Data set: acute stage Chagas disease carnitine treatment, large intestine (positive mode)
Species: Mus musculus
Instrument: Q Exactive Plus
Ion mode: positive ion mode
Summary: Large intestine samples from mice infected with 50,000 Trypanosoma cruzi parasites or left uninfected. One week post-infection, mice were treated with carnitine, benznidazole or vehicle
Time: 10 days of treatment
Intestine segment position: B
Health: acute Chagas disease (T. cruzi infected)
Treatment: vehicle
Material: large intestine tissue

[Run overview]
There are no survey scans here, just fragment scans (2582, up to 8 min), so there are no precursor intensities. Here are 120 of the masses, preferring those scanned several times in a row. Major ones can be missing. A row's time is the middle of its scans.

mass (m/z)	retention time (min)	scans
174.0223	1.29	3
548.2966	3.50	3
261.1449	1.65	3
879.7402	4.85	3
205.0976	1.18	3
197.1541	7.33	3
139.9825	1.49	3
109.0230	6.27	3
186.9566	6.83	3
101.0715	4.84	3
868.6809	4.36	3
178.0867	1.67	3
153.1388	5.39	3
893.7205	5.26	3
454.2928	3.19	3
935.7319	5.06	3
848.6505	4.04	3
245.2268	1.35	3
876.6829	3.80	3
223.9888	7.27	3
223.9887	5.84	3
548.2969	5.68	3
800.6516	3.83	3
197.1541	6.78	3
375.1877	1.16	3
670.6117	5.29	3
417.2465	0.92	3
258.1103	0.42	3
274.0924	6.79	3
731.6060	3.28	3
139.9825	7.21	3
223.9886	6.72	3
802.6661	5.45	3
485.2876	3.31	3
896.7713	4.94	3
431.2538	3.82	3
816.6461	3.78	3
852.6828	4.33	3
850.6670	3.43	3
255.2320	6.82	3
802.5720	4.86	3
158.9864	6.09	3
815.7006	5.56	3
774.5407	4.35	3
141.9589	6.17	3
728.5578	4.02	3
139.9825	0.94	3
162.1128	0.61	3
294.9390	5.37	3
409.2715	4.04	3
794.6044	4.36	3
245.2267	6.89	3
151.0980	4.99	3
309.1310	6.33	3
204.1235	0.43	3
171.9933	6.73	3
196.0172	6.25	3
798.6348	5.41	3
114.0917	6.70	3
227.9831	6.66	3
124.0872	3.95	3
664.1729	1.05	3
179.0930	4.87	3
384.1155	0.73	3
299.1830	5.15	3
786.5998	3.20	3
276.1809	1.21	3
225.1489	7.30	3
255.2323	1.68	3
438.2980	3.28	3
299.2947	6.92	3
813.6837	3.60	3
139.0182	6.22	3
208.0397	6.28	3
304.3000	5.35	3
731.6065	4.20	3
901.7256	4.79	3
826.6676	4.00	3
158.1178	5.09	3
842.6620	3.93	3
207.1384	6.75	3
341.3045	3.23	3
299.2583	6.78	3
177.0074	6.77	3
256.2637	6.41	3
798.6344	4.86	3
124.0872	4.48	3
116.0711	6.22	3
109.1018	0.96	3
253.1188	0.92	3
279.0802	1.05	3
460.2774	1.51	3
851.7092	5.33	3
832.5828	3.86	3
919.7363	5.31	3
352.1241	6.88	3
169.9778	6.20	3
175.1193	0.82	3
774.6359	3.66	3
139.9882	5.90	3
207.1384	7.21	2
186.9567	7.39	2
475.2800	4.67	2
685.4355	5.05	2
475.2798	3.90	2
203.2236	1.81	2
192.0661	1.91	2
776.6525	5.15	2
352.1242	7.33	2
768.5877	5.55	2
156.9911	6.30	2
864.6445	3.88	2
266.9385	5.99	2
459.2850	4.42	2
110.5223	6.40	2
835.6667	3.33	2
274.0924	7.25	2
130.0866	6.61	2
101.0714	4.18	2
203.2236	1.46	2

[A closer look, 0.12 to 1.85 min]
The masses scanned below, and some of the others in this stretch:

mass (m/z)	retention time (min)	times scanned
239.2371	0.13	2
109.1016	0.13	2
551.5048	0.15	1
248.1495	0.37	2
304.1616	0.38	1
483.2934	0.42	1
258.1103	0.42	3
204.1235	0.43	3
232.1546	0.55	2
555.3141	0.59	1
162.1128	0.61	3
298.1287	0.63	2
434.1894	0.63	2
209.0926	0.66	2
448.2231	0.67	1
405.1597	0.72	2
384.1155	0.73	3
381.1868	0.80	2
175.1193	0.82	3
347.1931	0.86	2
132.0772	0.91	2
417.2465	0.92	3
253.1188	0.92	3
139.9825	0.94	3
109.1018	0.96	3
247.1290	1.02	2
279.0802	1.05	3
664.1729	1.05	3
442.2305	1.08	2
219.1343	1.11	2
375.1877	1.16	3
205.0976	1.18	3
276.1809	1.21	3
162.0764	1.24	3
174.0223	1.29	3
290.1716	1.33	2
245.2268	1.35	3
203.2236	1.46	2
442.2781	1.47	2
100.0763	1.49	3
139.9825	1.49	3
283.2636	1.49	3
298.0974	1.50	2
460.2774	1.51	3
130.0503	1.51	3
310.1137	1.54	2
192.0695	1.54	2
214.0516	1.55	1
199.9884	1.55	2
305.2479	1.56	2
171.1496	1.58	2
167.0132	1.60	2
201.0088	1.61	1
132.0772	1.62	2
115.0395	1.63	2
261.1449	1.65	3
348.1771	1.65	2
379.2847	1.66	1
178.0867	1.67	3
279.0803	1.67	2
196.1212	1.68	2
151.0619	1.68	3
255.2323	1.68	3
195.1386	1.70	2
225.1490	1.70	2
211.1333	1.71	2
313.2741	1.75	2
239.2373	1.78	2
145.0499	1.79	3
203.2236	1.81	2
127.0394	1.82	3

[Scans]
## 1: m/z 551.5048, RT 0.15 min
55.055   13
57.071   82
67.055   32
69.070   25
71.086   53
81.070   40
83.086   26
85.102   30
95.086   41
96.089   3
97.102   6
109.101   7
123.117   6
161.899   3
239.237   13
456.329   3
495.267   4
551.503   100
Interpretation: Ion formula C35H67O4+; adduct and structure open. Confidence 1.00.
Peak assignments: 55.055: C4H7+ | 57.071: C4H9+ | 67.055: C5H7+ | 69.070: C5H9+ | 71.086: C5H11+ | 81.070: C6H9+ | 83.086: C6H11+ | 85.102: C6H13+ | 95.086: C7H11+ | 97.102: C7H13+ | 109.101: C8H13+ | 123.117: C9H15+ | 239.237: C16H31O+ | 551.503: precursor

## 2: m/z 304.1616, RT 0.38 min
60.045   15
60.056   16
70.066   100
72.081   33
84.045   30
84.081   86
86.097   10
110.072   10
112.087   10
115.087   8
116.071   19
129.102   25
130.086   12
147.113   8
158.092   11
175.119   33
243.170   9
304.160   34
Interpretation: Likely formula C11H21N5O5 ([M+H]+, ion C11H22N5O5+). Confidence 0.90.
Peak assignments: 60.045: C2H6NO+ | 70.066: C4H8N+ | 72.081: C4H10N+ | 84.045: C4H6NO+ | 84.081: C5H10N+ | 86.097: C5H12N+ | 110.072: C5H8N3+ | 112.087: C5H10N3+ | 115.087: C5H11N2O+ | 116.071: C5H10NO2+ | 129.102: C6H13N2O+ | 130.086: C6H12NO2+ | 147.113: C6H15N2O2+ | 158.092: C6H12N3O2+ | 175.119: C6H15N4O2+ | 304.160: precursor
Possible structures for C11H21N5O5 [M+H]+ (probability): gamma-Glutamylarginine, N=C(N)NCCCC(NC(=O)CCC(N)C(=O)O)C(=O)O 0.10 | other 0.90

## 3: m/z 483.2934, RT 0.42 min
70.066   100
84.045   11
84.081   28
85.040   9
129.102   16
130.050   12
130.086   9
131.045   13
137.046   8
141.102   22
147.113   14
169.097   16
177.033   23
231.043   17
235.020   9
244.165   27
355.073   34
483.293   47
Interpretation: Likely formula C22H38N6O6 ([M+H]+, ion C22H39N6O6+). Confidence 0.96.
Peak assignments: 70.066: C4H8N+ | 84.045: C4H6NO+ | 84.081: C5H10N+ | 85.040: C3H5N2O+ | 129.102: C6H13N2O+ | 130.050: C5H8NO3+ | 130.086: C6H12NO2+ | 131.045: C4H7N2O3+ | 137.046: C5H5N4O+ | 141.102: C7H13N2O+ | 147.113: C6H15N2O2+ | 169.097: C8H13N2O2+ | 244.165: C11H22N3O3+ | 483.293: precursor
Possible structures for C22H38N6O6 [M+H]+ (probability): CC(N)C(=O)N1CCCC1C(=O)NC(C)C(=O)N1CCCC1C(=O)NC(CCCCN)C(=O)O (in silico) 0.22 | other 0.78

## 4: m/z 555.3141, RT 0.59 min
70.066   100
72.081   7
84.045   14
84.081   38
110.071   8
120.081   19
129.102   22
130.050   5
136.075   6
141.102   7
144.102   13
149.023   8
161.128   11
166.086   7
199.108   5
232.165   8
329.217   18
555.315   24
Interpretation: Likely formula C25H42N6O8 ([M+H]+, ion C25H43N6O8+). Confidence 0.94.
Peak assignments: 70.066: C4H8N+ | 72.081: C4H10N+ | 84.045: C4H6NO+ | 84.081: C5H10N+ | 110.071: C5H8N3+ | 120.081: C8H10N+ | 129.102: C6H13N2O+ | 130.050: C5H8NO3+ | 136.075: C8H10NO+ | 141.102: C7H13N2O+ | 144.102: C7H14NO2+ | 149.023: C8H5O3+ | 161.128: C7H17N2O2+ | 166.086: C9H12NO2+ | 199.108: C9H15N2O3+ | 329.217: C15H29N4O4+ | 555.315: precursor
Possible structures for C25H42N6O8 [M+H]+ (probability): COC(=O)C(CCCCN)NC(=O)C(C)NC(=O)C1CCCN1C(=O)C(CCC(=O)O)NC(=O)C1CCCN1 (in silico) 0.12 | other 0.88

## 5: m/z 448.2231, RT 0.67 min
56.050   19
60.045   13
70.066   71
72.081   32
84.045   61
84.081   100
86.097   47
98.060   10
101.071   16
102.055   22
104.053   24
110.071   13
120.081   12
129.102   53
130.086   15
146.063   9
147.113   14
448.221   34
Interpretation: Likely formula C18H33N5O6S ([M+H]+, ion C18H34N5O6S+). Confidence 0.91.
Peak assignments: 56.050: C3H6N+ | 60.045: C2H6NO+ | 70.066: C4H8N+ | 72.081: C4H10N+ | 84.045: C4H6NO+ | 84.081: C5H10N+ | 86.097: C5H12N+ | 98.060: C5H8NO+ | 101.071: C4H9N2O+ | 102.055: C4H8NO2+ | 104.053: C4H10NS+ | 110.071: C5H8N3+ | 120.081: C8H10N+ | 129.102: C6H13N2O+ | 130.086: C6H12NO2+ | 146.063: C6H12NOS+ | 147.113: C6H15N2O2+ | 448.221: precursor
Possible structures for C18H33N5O6S [M+H]+ (probability): CSCCC(NC(C)=O)C(=O)NC(CCC(N)=O)C(=O)NC(CCCCN)C(=O)O (in silico) 0.19 | other 0.81

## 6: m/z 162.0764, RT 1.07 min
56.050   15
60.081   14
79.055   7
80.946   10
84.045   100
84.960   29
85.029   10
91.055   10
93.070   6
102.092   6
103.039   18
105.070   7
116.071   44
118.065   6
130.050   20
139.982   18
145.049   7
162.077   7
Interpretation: Ion formula C6H12NO4+; adduct and structure open. May be an in-source fragment. Confidence 1.00.
Peak assignments: 56.050: C3H6N+ | 60.081: C3H10N+ | 84.045: C4H6NO+ | 85.029: C4H5O2+ | 103.039: C4H7O3+ | 116.071: C5H10NO2+ | 130.050: C5H8NO3+ | 145.049: C6H9O4+ | 162.077: precursor

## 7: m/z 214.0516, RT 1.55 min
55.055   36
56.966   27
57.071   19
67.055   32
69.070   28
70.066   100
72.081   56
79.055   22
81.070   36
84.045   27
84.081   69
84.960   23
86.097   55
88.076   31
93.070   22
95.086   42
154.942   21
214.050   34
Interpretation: [M+Na]+ of C7H13NO3S; best candidate, uncertain: N-acetyl-dl-methionine, CSCCC(NC(C)=O)C(=O)O. Another ion of the same compound would help confirm this. Confidence 0.68.
Peak assignments: 55.055: C4H7+ | 57.071: C4H9+ | 67.055: C5H7+ | 69.070: C5H9+ | 70.066: C4H8N+ | 72.081: C4H10N+ | 79.055: C6H7+ | 81.070: C6H9+ | 84.045: C4H6NO+ | 84.081: C5H10N+ | 86.097: C5H12N+ | 88.076: C4H10NO+ | 93.070: C7H9+ | 95.086: C7H11+ | 214.050: precursor

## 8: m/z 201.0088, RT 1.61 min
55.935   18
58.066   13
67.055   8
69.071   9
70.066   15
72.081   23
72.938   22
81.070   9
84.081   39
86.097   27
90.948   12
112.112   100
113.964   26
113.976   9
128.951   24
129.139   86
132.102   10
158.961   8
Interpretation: Reads as iron adduct ion (FeC7H10N2Na+). A better scan would help confirm this. Confidence 0.92.

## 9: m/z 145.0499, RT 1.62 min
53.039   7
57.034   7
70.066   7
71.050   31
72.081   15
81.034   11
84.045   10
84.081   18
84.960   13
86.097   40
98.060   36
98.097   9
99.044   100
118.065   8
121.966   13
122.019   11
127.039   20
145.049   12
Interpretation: Neutral losses: H2O to 127.039, CH2O2 to 99.044, CH2O2 + H2O to 81.034, C2H2O3 to 71.050. Fragments with one fitting formula: 99.044 C5H7O2+, 84.045 C4H6NO+, 81.034 C5H5O+, 71.050 C4H7O+, 57.034 C3H5O+, 53.039 C4H5+. Formula: undetermined. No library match.

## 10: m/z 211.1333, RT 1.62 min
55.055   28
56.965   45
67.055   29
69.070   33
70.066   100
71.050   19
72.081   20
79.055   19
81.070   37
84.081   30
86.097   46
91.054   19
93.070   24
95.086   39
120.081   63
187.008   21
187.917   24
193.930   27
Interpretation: Fragments with one fitting formula: 95.086 C7H11+, 93.070 C7H9+, 91.054 C7H7+, 86.097 C5H12N+, 81.070 C6H9+, 79.055 C6H7+, 72.081 C4H10N+, 71.050 C4H7O+, 69.070 C5H9+, 67.055 C5H7+, 55.055 C4H7+. Formula: undetermined. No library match.

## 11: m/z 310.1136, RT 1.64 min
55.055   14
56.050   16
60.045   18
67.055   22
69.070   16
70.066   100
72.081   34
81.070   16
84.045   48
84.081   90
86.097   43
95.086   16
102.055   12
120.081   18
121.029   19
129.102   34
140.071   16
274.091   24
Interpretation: [M+H]+ of C11H19NO9; best candidate, uncertain: N-acetylneuraminate, CC(=O)NC1C(O)CC(O)(C(=O)O)OC1C(O)C(O)CO. Confidence 0.67.
Peak assignments: 55.055: C4H7+ | 56.050: C3H6N+ | 60.045: C2H6NO+ | 67.055: C5H7+ | 69.070: C5H9+ | 70.066: C4H8N+ | 72.081: C4H10N+ | 81.070: C6H9+ | 84.045: C4H6NO+ | 84.081: C5H10N+ | 86.097: C5H12N+ | 95.086: C7H11+ | 102.055: C4H8NO2+ | 120.081: C8H10N+ | 121.029: C7H5O2+ | 140.071: C7H10NO2+
Possible structures for C11H19NO9 [M+H]+ (probability): N-acetylneuraminate, CC(=O)NC1C(O)CC(O)(C(=O)O)OC1C(O)C(O)CO 0.67 | Aceneuramic acid, CC(=O)NC(C(O)CC(=O)C(=O)O)C(O)C(O)C(O)CO 0.09 | other 0.24

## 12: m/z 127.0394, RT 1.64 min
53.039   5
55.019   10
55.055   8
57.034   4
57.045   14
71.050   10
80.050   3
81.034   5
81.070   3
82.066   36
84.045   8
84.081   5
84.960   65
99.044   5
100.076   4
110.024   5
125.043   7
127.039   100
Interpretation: Ion formula C6H7O3+; adduct and structure open. Another ion of the same compound would help confirm this.

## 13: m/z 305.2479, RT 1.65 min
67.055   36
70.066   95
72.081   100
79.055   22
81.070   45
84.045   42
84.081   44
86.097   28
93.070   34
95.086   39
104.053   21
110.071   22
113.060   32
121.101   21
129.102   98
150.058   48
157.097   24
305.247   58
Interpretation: Fragments with one fitting formula: 121.101 C9H13+, 95.086 C7H11+, 93.070 C7H9+, 86.097 C5H12N+, 84.081 C5H10N+, 84.045 C4H6NO+, 81.070 C6H9+, 79.055 C6H7+, 72.081 C4H10N+, 70.066 C4H8N+, 67.055 C5H7+. Formula: undetermined. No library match.

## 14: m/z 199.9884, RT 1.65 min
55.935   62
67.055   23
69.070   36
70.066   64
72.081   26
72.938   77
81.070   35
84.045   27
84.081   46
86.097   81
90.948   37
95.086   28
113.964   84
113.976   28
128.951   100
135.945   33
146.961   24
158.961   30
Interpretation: Reads as iron adduct ion (FeC5H8N2O3+). Confidence 0.96.

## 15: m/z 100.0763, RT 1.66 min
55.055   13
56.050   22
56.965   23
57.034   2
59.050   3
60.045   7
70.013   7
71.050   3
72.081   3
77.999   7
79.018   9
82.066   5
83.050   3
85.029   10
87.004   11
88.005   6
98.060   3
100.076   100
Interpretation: Likely formula C5H9NO ([M+H]+, ion C5H10NO+).

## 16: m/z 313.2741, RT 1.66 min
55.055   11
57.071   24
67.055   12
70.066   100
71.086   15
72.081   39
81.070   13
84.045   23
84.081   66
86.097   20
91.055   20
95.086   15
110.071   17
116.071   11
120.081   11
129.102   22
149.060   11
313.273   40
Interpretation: Fragments with one fitting formula: 110.071 C5H8N3+, 95.086 C7H11+, 91.055 C7H7+, 86.097 C5H12N+, 84.081 C5H10N+, 84.045 C4H6NO+, 81.070 C6H9+, 72.081 C4H10N+, 71.086 C5H11+, 70.066 C4H8N+, 67.055 C5H7+, 57.071 C4H9+, 55.055 C4H7+. Formula: undetermined. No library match.

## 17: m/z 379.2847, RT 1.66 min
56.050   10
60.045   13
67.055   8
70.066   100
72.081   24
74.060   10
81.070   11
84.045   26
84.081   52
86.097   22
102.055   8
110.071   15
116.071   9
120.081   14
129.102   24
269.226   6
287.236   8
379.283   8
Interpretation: Fragments with one fitting formula: 120.081 C8H10N+, 116.071 C5H10NO2+, 110.071 C5H8N3+, 102.055 C4H8NO2+, 86.097 C5H12N+, 84.081 C5H10N+, 84.045 C4H6NO+, 81.070 C6H9+, 74.060 C3H8NO+, 72.081 C4H10N+, 70.066 C4H8N+, 67.055 C5H7+, 60.045 C2H6NO+, 56.050 C3H6N+. Formula: undetermined. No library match.

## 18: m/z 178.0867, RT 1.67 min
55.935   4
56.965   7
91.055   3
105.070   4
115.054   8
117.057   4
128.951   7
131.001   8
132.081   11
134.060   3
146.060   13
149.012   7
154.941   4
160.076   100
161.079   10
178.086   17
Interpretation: Likely 5-Hydroxytryptophol, OCCc1c[nH]c2ccc(O)cc12 (C10H11NO2, [M+H]+). Confidence 0.82.
Peak assignments: 115.054: C9H7+ | 132.081: C9H10N+ | 146.060: C9H8NO+ | 160.076: C10H10NO+ | 178.086: precursor
Possible structures for C10H11NO2 [M+H]+ (probability): 5-Hydroxytryptophol, OCCc1c[nH]c2ccc(O)cc12 0.82 | other 0.18

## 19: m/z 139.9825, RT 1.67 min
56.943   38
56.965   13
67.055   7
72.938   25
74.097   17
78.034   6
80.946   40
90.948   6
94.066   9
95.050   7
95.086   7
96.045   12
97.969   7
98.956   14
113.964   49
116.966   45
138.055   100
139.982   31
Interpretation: Reads as inorganic or metal-containing ion. A better scan would help confirm this. Confidence 0.78.

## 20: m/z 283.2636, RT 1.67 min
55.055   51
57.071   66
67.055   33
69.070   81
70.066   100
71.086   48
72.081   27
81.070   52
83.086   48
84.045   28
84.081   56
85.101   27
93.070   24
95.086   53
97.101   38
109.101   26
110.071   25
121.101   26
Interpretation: Fragments with one fitting formula: 109.101 C8H13+, 97.101 C7H13+, 95.086 C7H11+, 85.101 C6H13+, 83.086 C6H11+, 81.070 C6H9+, 72.081 C4H10N+, 71.086 C5H11+, 70.066 C4H8N+, 69.070 C5H9+, 67.055 C5H7+, 57.071 C4H9+, 55.055 C4H7+. Formula: undetermined. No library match.

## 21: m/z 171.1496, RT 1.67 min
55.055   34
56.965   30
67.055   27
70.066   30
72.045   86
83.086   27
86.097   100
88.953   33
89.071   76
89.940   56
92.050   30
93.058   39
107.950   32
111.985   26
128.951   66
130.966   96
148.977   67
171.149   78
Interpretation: Tentative composition C9H19N2O+. Confidence 0.64.
Peak assignments: 55.055: C4H7+ | 67.055: C5H7+ | 70.066: C4H8N+ | 72.045: C3H6NO+ | 83.086: C6H11+ | 86.097: C5H12N+ | 89.071: C3H9N2O+ | 92.050: C6H6N+ | 93.058: C6H7N+• | 171.149: precursor

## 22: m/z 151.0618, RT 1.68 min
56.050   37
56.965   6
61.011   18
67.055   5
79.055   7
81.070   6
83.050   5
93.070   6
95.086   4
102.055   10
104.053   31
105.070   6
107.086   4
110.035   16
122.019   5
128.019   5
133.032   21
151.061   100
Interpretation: Ion formula C5H12NO2S+; adduct and structure open. The selected precursor is its M+1 isotope peak. Confidence 0.98.

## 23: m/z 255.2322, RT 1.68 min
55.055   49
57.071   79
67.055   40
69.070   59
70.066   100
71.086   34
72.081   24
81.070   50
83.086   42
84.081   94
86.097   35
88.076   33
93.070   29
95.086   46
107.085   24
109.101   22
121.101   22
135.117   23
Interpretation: Fragments with one fitting formula: 109.101 C8H13+, 95.086 C7H11+, 83.086 C6H11+, 81.070 C6H9+, 71.086 C5H11+, 69.070 C5H9+, 67.055 C5H7+, 57.071 C4H9+, 55.055 C4H7+. Formula: undetermined. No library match.

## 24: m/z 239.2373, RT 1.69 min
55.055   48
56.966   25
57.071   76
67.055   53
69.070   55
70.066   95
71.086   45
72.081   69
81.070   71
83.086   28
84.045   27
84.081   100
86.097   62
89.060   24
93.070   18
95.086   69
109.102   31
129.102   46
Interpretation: Fragments with one fitting formula: 109.102 C8H13+, 95.086 C7H11+, 83.086 C6H11+, 81.070 C6H9+, 71.086 C5H11+, 69.070 C5H9+, 67.055 C5H7+, 57.071 C4H9+, 55.055 C4H7+. Formula: undetermined. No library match.

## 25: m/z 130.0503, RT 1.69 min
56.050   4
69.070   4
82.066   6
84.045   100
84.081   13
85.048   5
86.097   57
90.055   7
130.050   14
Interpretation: [M+H]+ of C5H7NO3; probably Pyroglutamic acid, O=C1CCC(C(=O)O)N1 or a near isomer. Confidence 0.78.
Peak assignments: 56.050: C3H6N+ | 84.045: C4H6NO+ | 130.050: precursor
Possible structures for C5H7NO3 [M+H]+ (probability): Pyroglutamic acid, O=C1CCC(C(=O)O)N1 0.39 | 4-hydroxy-2,3-dihydro-1H-pyrrole-2-carboxylic acid, O=C(O)C1CC(O)=CN1 0.03 | other 0.58

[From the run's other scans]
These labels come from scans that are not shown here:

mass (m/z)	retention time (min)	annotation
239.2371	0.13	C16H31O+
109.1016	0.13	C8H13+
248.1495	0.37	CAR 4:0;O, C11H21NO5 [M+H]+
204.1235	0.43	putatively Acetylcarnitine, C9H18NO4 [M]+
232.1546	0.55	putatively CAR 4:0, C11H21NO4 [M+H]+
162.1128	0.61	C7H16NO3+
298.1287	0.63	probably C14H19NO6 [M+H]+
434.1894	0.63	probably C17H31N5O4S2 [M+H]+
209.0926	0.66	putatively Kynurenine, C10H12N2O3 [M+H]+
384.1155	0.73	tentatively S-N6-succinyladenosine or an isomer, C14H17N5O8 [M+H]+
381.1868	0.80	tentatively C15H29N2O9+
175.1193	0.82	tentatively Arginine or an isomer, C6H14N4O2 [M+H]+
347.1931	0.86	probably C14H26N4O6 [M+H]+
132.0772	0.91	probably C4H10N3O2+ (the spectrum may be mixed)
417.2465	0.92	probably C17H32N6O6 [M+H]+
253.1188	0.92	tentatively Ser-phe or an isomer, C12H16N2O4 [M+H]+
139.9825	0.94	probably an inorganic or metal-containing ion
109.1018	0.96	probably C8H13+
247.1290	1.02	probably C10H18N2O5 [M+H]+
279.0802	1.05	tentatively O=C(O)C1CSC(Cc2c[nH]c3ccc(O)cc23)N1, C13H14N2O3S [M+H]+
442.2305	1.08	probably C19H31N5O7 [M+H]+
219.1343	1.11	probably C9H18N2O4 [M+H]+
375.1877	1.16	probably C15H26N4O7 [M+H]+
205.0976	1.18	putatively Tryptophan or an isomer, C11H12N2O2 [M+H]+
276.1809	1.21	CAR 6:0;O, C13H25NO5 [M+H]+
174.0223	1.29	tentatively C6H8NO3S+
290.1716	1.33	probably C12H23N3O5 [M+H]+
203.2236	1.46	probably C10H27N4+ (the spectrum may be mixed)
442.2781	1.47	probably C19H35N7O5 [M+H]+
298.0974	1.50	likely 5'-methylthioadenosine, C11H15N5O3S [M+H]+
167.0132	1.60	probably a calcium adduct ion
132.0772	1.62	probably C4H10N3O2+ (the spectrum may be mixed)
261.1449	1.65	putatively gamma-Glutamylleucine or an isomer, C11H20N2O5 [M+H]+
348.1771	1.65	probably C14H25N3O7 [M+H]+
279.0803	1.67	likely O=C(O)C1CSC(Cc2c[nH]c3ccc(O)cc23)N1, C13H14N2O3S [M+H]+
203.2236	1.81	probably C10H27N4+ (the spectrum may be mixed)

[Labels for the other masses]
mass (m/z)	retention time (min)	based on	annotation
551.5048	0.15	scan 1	C35H67O4+
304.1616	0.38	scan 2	probably C11H21N5O5 [M+H]+
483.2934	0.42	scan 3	probably C22H38N6O6 [M+H]+
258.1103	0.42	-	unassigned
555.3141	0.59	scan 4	probably C25H42N6O8 [M+H]+
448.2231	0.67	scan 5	probably C18H33N5O6S [M+H]+
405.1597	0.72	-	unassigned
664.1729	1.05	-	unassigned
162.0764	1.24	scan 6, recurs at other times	C6H12NO4+ (perhaps background, or a peak's tail)
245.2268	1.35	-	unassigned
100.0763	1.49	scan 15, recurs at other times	probably C5H9NO [M+H]+ (perhaps background, or a peak's tail)
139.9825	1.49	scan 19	probably an inorganic or metal-containing ion
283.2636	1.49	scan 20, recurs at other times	unassigned (perhaps background, or a peak's tail)
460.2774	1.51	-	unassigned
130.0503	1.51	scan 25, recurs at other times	likely Pyroglutamic acid or an isomer, C5H7NO3 [M+H]+ (perhaps background, or a peak's tail)
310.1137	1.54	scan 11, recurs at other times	tentatively N-acetylneuraminate, C11H19NO9 [M+H]+ (perhaps background, or a peak's tail)
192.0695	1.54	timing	probably [M+H]+ of the molecule that gives 214.0516 (tentatively N-acetyl-dl-methionine)
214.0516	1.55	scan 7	tentatively N-acetyl-dl-methionine, C7H13NO3S [M+Na]+
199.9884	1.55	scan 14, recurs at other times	probably an iron adduct ion (perhaps background, or a peak's tail)
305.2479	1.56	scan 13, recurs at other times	unassigned (perhaps background, or a peak's tail)
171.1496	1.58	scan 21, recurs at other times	tentatively C9H19N2O+ (perhaps background, or a peak's tail)
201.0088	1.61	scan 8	probably an iron adduct ion
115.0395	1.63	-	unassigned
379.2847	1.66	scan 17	unassigned
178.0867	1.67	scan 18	likely 5-Hydroxytryptophol, C10H11NO2 [M+H]+
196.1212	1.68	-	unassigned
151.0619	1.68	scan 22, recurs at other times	perhaps an isotope peak of C5H12NO2S+ (perhaps background, or a peak's tail)
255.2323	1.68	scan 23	unassigned
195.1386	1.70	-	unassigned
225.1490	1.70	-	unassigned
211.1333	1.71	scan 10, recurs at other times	unassigned (perhaps background, or a peak's tail)
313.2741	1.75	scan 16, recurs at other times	unassigned (perhaps background, or a peak's tail)
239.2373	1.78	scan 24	unassigned
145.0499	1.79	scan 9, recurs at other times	unassigned (perhaps background, or a peak's tail)
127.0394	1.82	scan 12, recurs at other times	probably C6H7O3+ (perhaps background, or a peak's tail)

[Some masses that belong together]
- At 1.55 min, 2 masses probably come from one molecule, tentatively N-acetyl-dl-methionine (C7H13NO3S): 214.0516 [M+Na]+ and 192.0695 [M+H]+.